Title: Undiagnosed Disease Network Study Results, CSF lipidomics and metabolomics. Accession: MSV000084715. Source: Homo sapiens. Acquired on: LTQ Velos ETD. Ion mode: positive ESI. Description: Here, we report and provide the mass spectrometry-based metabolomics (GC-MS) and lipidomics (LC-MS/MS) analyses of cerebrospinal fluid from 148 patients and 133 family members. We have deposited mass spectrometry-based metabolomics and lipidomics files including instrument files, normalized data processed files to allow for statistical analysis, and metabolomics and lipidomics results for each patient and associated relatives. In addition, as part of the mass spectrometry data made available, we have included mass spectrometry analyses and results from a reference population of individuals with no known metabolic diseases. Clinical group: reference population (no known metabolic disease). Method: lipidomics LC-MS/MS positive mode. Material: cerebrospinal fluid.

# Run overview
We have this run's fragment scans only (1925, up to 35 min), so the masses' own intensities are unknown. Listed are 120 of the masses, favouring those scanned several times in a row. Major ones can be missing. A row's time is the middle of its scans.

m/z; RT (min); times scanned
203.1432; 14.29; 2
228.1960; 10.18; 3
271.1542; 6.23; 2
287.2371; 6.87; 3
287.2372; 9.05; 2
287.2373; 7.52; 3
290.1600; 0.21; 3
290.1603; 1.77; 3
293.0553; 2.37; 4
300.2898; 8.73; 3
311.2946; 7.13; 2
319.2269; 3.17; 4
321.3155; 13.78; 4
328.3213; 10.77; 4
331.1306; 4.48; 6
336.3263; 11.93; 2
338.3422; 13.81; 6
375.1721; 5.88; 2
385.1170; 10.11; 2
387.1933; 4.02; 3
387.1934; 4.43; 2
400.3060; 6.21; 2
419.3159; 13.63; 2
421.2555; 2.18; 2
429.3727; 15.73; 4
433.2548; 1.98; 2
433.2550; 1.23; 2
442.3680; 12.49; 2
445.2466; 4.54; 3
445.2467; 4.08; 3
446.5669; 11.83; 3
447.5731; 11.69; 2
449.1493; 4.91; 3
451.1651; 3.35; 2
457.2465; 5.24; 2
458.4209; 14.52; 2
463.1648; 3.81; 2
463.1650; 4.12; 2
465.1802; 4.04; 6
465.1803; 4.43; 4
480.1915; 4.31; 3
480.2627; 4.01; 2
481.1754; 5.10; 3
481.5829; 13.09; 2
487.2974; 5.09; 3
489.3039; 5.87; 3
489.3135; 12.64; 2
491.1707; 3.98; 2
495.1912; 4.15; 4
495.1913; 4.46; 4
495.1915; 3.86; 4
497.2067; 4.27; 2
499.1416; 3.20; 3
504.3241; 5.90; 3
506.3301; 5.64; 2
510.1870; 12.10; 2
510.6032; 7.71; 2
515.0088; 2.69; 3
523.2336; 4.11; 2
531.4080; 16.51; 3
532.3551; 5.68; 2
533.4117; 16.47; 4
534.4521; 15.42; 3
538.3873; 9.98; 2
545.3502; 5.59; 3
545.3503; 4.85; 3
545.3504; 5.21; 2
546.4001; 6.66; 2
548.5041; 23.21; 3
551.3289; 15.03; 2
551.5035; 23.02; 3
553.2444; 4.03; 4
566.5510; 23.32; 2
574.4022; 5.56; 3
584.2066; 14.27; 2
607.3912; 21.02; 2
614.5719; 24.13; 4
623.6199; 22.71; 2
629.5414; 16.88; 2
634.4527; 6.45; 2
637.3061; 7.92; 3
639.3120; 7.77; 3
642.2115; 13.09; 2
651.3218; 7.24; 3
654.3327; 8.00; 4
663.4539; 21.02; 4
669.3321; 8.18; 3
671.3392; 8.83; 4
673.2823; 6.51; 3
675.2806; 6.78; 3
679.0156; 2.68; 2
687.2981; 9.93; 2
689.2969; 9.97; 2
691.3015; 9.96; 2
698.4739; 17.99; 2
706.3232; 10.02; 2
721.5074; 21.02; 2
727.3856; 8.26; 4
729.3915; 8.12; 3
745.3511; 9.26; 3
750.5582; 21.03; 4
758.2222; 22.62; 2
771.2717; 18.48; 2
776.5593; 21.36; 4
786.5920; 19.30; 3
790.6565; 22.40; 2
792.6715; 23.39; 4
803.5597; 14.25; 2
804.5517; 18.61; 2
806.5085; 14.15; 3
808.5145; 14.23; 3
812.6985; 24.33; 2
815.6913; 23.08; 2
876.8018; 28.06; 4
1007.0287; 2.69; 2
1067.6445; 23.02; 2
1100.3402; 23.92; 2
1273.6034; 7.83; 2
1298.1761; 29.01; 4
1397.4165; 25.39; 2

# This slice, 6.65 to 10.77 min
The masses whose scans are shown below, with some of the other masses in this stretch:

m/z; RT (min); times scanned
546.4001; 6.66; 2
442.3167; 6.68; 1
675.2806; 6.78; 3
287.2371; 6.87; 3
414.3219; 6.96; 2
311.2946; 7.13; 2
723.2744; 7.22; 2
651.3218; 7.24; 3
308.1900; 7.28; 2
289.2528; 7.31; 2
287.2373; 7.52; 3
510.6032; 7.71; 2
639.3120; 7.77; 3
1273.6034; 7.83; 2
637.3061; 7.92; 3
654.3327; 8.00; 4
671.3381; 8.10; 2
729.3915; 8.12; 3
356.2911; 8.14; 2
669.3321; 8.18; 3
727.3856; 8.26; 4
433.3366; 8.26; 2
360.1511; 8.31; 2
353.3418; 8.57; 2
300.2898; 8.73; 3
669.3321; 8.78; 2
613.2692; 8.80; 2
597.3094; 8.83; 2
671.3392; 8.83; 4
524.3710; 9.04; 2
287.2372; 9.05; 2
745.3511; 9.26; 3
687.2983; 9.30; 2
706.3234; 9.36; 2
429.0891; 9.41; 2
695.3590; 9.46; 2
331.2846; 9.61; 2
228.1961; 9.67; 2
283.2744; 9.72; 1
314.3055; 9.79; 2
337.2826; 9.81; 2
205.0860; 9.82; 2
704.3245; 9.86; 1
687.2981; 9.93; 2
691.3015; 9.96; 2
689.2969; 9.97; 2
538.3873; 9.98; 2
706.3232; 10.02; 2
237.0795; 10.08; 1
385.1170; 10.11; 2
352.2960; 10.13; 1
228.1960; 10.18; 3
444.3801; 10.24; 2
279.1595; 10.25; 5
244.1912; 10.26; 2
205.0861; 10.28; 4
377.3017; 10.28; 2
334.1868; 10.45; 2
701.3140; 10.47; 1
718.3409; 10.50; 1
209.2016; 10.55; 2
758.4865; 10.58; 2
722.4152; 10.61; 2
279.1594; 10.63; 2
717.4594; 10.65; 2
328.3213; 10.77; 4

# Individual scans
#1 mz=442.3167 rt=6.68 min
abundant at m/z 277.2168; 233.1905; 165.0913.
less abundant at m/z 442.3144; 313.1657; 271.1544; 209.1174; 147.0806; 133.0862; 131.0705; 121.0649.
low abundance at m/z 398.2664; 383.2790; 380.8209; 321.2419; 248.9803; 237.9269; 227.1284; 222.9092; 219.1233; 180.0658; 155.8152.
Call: Likely formula C24H40O6 ([M+NH4]+, ion C24H44NO6+). Class: Benzene and substituted derivatives.
Peak formulas, by exact mass:
  442.3144: precursor
  383.2790: C22H39O5+ loss of C2H5NO
  321.2419: C20H33O3+
  313.1657: C16H25O6+
  277.2168: C18H29O2+
  271.1544: C14H23O5+
  233.1905: C16H25O+
  227.1284: C12H19O4+
  219.1233: C10H19O5+
  209.1174: C12H17O3+
  165.0913: C10H13O2+
  147.0806: C10H11O+
  131.0705: C6H11O3+
  121.0649: C8H9O+

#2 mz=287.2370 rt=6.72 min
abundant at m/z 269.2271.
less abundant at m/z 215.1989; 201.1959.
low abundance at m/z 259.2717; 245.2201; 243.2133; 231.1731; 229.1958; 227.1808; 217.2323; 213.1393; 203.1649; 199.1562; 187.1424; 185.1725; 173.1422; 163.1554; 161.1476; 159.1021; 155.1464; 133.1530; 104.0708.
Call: The ion is C20H31O+.
Ranked candidates for C20H32O2 [M+H-H2O]+:
  17% Drostanolone, CC1CC2(C)C(CCC3C4CCC(O)C4(C)CCC32)CC1=O
  83% none of these
Peak formulas, by exact mass:
  269.2271: C20H29+ loss of H2O
  229.1958: C17H25+ loss of C3H6O
  227.1808: C17H23+ loss of C3H8O

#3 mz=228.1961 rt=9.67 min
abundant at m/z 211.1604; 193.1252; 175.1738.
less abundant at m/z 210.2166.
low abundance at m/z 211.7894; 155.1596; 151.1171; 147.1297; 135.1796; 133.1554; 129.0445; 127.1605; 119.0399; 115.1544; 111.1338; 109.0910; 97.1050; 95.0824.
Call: The ion is C13H26NO2+. A better scan would help confirm this. Some main peaks are unassigned, so the spectrum may be mixed.

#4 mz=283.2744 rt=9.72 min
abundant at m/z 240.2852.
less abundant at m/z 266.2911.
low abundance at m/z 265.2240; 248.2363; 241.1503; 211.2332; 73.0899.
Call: Ion formula probably C17H35N2O+. A better scan would help confirm this. Some main peaks are unassigned, so the spectrum may be mixed.

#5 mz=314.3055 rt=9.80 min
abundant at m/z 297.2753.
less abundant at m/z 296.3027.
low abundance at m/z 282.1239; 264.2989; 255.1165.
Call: The ion is C19H40NO2+.

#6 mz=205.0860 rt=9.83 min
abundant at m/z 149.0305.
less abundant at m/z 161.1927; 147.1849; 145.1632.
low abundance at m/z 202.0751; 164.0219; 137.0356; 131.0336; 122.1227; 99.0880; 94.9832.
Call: Ion formula probably C12H13O3+. Some main peaks are unassigned, so the spectrum may be mixed.

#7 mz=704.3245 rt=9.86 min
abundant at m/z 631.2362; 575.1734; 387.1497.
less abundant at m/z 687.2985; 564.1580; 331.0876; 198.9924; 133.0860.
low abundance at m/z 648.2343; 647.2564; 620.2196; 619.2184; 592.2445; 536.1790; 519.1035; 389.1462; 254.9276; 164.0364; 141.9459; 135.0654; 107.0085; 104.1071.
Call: Ion C28H52N5NaO12P+; neutral C28H52N5O12P, RDBE 6; structure open.
Peak formulas, by exact mass:
  687.2985: C28H49N4NaO12P+ loss of NH3
  631.2362: C24H41N4NaO12P+ loss of C4H11N
  575.1734: C20H33N4NaO12P+
  133.0860: C6H13O3+
  104.1071: C5H14NO+

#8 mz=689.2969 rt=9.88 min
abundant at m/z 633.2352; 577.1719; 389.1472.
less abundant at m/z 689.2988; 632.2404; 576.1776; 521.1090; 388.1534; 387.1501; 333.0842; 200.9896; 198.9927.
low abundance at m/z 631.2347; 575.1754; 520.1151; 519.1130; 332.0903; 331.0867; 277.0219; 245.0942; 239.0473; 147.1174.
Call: Losses from the precursor: C4H8 to 633.2352. Candidate ion formulas, none certain: C40H41N4O7+ 0.09.

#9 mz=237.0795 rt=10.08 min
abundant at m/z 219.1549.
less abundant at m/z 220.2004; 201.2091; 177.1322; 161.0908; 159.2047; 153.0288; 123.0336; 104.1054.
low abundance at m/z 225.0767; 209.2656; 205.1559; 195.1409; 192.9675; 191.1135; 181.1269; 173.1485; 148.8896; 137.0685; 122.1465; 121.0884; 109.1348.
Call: Ion formula probably C12H14ClN2O+. A better scan would help confirm this.

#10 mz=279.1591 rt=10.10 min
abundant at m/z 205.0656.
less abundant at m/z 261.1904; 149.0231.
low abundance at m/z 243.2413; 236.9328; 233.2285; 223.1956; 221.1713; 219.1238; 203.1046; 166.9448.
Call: Likely formula C16H22O4 ([M+H]+, ion C16H23O4+). Some main peaks are unassigned, so the spectrum may be mixed.

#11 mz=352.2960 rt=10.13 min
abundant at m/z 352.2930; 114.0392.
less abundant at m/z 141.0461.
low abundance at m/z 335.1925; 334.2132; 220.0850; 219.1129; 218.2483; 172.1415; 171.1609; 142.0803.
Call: Ion formula probably C20H38N3O2+. A better scan would help confirm this. Some main peaks are unassigned, so the spectrum may be mixed.

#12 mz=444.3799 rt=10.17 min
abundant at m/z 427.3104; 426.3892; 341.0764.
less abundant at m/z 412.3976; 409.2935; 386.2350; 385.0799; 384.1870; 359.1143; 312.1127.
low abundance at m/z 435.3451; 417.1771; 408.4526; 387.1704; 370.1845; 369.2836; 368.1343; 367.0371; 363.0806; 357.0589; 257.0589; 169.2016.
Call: Reads as siloxane background ion. A better scan would help confirm this.

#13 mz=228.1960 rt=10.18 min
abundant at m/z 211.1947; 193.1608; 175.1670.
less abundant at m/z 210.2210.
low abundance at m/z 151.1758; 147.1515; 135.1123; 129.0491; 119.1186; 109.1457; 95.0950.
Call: Ion formula probably C13H26NO2+.

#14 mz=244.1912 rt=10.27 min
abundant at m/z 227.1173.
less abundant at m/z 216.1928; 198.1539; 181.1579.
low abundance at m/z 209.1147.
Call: Ion formula probably C13H26NO3+. A better scan would help confirm this. Some main peaks are unassigned, so the spectrum may be mixed.

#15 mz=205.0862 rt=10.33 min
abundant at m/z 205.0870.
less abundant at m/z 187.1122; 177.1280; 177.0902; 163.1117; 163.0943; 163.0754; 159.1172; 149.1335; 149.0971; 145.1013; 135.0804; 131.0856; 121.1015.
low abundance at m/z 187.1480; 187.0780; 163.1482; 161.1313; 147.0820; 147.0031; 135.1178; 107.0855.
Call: Ion formula probably C12H13O3+. A better scan would help confirm this.

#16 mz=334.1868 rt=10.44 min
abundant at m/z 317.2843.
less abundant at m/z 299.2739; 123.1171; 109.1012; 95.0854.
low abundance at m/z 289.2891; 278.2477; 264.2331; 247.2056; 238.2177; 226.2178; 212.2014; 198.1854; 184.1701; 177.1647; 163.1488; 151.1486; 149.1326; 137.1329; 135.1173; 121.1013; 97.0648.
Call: Fragments with one fitting formula: 137.1329 C10H17+, 135.1173 C10H15+, 123.1171 C9H15+, 109.1012 C8H13+, 95.0854 C7H11+.

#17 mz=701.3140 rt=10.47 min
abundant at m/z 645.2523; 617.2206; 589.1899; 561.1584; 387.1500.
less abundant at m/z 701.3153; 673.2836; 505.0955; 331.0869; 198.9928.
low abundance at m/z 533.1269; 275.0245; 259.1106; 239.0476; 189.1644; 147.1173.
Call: Losses from the precursor: C2H4 to 673.2836, C4H8 to 645.2523. Candidate ion formulas, none certain: C35H50NaO13+ 0.55. The first would be C35H50O13 as [M+Na]+. Assuming C35H50NaO13+: fragment formulas: 673.2836 C33H46NaO13+, 645.2523 C31H42NaO13+, 617.2206 C29H38NaO13+, 589.1899 C27H34NaO13+, 561.1584 C25H30NaO13+, 533.1269 C23H26NaO13+, 505.0955 C21H22NaO13+, 387.1500 C14H27O12+, 331.0869 C10H19O12+.

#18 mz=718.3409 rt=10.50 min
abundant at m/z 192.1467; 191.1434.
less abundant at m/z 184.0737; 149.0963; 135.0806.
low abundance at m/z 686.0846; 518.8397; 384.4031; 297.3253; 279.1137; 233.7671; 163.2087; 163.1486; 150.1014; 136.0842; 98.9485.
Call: Fragments with one fitting formula: 163.1486 C12H19+, 149.0963 C10H13O+, 135.0806 C9H11O+.

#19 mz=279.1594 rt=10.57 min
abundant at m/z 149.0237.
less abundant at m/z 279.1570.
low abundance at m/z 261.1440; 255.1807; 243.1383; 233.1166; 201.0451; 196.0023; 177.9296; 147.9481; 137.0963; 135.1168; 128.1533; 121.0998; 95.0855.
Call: Likely formula C16H22O4 ([M+H]+, ion C16H23O4+). Class: Benzene and substituted derivatives.
Peak formulas, by exact mass:
  279.1570: precursor
  149.0237: C8H5O3+

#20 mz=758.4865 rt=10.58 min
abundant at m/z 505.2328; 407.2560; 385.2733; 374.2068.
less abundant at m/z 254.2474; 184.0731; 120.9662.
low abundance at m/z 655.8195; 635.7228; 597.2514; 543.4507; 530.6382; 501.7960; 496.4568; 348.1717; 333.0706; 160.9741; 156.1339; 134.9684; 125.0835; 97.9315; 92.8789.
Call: Ion formula probably C44H64N5O6+. Another ion of the same compound would help confirm this.
Peak formulas, by exact mass:
  407.2560: C22H35N2O5+
  374.2068: C20H28N3O4+
  348.1717: C21H22N3O2+

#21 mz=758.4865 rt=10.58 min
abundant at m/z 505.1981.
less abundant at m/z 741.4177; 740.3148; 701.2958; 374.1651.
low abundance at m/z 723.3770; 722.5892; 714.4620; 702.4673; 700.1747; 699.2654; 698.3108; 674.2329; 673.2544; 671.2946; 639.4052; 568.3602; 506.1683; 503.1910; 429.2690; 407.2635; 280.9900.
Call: Candidate ion formulas, none certain: C40H72NO10S+ 0.09.

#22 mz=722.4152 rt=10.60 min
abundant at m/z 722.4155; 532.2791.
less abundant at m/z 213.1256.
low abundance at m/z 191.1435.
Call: Tentatively Antioxidant TH-1790, Cc1cc(C(C)(C)C)c(O)c(C)c1Cn1c(=O)n(Cc2c(C)cc(C(C)(C)C)c(O)c2C)c(=O)n(Cc2c(C)cc(C(C)(C)C)c(O)c2C)c1=O (C42H57N3O6, [M+Na]+). Class: Benzene and substituted derivatives.
Ranked candidates for C42H57N3O6 [M+Na]+:
  57% Antioxidant TH-1790, Cc1cc(C(C)(C)C)c(O)c(C)c1Cn1c(=O)n(Cc2c(C)cc(C(C)(C)C)c(O)c2C)c(=O)n(Cc2c(C)cc(C(C)(C)C)c(O)c2C)c1=O
  4% CCc1cc(Cn2c(=O)n(Cc3cc(CC)c(O)c(C(C)(C)C)c3)c(=O)n(Cc3cc(CC)c(O)c(C(C)(C)C)c3)c2=O)cc(C(C)(C)C)c1O
  4% CC(C)c1cc(Cn2c(=O)n(Cc3cc(C(C)C)c(O)c(C(C)C)c3)c(=O)n(Cc3cc(C(C)C)c(O)c(C(C)C)c3)c2=O)cc(C(C)C)c1O
  35% none of these
Peak formulas, by exact mass:
  722.4155: precursor
  532.2791: C29H39N3NaO5+
  213.1256: C13H18NaO+
  191.1435: C13H19O+

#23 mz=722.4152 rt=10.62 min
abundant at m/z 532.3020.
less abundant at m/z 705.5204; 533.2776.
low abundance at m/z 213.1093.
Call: Ion formula probably C42H57N3NaO6+. A better scan would help confirm this.

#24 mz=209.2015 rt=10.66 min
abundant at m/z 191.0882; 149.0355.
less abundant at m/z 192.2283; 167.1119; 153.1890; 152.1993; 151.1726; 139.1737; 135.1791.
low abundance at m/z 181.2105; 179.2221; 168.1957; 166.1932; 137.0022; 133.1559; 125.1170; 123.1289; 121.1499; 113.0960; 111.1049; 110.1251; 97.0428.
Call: Reads as siloxane background ion. A better scan would help confirm this.

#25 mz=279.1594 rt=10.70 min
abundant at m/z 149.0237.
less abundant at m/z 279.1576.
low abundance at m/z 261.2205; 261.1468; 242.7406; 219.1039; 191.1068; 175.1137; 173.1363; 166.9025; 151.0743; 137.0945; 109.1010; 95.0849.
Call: Tentatively Dibutyl phthalate, CCCCOC(=O)c1ccccc1C(=O)OCCCC or a related isomer (C16H22O4, [M+H]+). Class: Benzene and substituted derivatives. A better scan would help confirm this.
Peak formulas, by exact mass:
  279.1576: precursor
  149.0237: C8H5O3+

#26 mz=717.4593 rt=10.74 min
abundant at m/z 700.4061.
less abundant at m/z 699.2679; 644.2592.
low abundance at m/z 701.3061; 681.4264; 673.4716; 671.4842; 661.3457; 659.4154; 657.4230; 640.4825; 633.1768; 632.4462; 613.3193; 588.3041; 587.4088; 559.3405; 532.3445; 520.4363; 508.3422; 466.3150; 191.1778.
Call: Appears at about the same time as scan 22, and the two masses fit one molecule, C42H57N3O6, as [M+Na]+ there and [M+NH4]+ here. The ion is then C42H61N4O6+.

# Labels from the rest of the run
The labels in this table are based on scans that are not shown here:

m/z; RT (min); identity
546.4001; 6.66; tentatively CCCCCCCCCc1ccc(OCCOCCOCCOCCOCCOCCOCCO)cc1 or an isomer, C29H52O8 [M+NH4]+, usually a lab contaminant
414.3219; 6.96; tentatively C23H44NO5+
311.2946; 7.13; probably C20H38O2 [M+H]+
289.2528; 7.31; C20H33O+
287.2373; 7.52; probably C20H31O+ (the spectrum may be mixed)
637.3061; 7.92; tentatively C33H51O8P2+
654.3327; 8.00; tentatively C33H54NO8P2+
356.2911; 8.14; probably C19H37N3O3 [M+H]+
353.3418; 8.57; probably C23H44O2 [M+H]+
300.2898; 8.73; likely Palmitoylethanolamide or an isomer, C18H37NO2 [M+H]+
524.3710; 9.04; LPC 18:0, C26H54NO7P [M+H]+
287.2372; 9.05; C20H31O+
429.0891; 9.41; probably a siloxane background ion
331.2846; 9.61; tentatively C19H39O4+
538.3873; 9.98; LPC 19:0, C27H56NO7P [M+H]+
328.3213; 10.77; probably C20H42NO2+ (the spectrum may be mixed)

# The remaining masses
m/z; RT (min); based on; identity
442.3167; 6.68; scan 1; probably C24H40O6 [M+NH4]+
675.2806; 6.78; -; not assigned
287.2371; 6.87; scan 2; C20H31O+
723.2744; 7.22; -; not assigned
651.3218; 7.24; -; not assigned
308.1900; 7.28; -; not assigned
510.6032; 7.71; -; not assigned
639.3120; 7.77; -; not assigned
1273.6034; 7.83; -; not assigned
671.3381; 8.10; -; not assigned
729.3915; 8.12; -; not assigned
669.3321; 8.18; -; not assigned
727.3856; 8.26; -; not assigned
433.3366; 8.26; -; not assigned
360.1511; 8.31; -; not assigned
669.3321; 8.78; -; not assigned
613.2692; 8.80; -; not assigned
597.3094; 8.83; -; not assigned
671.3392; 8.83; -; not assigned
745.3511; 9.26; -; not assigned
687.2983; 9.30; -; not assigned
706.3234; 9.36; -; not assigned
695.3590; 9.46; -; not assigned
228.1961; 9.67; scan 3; probably C13H26NO2+ (the spectrum may be mixed)
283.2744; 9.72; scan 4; tentatively C17H35N2O+ (the spectrum may be mixed)
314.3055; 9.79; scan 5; probably C19H40NO2+
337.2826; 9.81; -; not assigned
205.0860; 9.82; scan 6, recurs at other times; tentatively C12H13O3+ (the spectrum may be mixed) (perhaps background, or a peak's tail)
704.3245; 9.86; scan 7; C28H52N5NaO12P+
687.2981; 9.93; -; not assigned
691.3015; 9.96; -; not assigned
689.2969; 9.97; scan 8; not assigned
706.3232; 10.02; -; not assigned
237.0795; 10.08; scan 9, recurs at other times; tentatively C12H14ClN2O+ (perhaps background, or a peak's tail)
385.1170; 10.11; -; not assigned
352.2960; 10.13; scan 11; tentatively C20H38N3O2+ (the spectrum may be mixed)
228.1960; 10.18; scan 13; tentatively C13H26NO2+
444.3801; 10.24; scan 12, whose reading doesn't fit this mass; not assigned
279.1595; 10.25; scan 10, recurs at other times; probably C16H22O4 [M+H]+ (the spectrum may be mixed) (perhaps background, or a peak's tail)
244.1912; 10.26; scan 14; tentatively C13H26NO3+ (the spectrum may be mixed)
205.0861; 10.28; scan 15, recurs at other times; tentatively C12H13O3+ (perhaps background, or a peak's tail)
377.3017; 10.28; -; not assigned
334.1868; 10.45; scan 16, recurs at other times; not assigned (perhaps background, or a peak's tail)
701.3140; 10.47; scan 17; not assigned
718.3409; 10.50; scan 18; not assigned
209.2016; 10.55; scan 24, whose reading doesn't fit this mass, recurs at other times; not assigned (perhaps background, or a peak's tail)
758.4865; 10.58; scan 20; tentatively C44H64N5O6+
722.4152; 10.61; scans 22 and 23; tentatively Antioxidant TH-1790, C42H57N3O6 [M+Na]+, usually a lab contaminant
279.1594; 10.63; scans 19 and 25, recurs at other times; tentatively Dibutyl phthalate or an isomer, C16H22O4 [M+H]+, usually a lab contaminant (perhaps background, or a peak's tail)
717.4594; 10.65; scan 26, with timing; probably [M+NH4]+ of the molecule that gives 722.4152 (tentatively Antioxidant TH-1790), usually a lab contaminant

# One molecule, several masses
- At 10.61 min, 2 masses probably come from one molecule, tentatively Antioxidant TH-1790 (C42H57N3O6), usually a lab contaminant: 722.4152 [M+Na]+ and 717.4594 [M+NH4]+.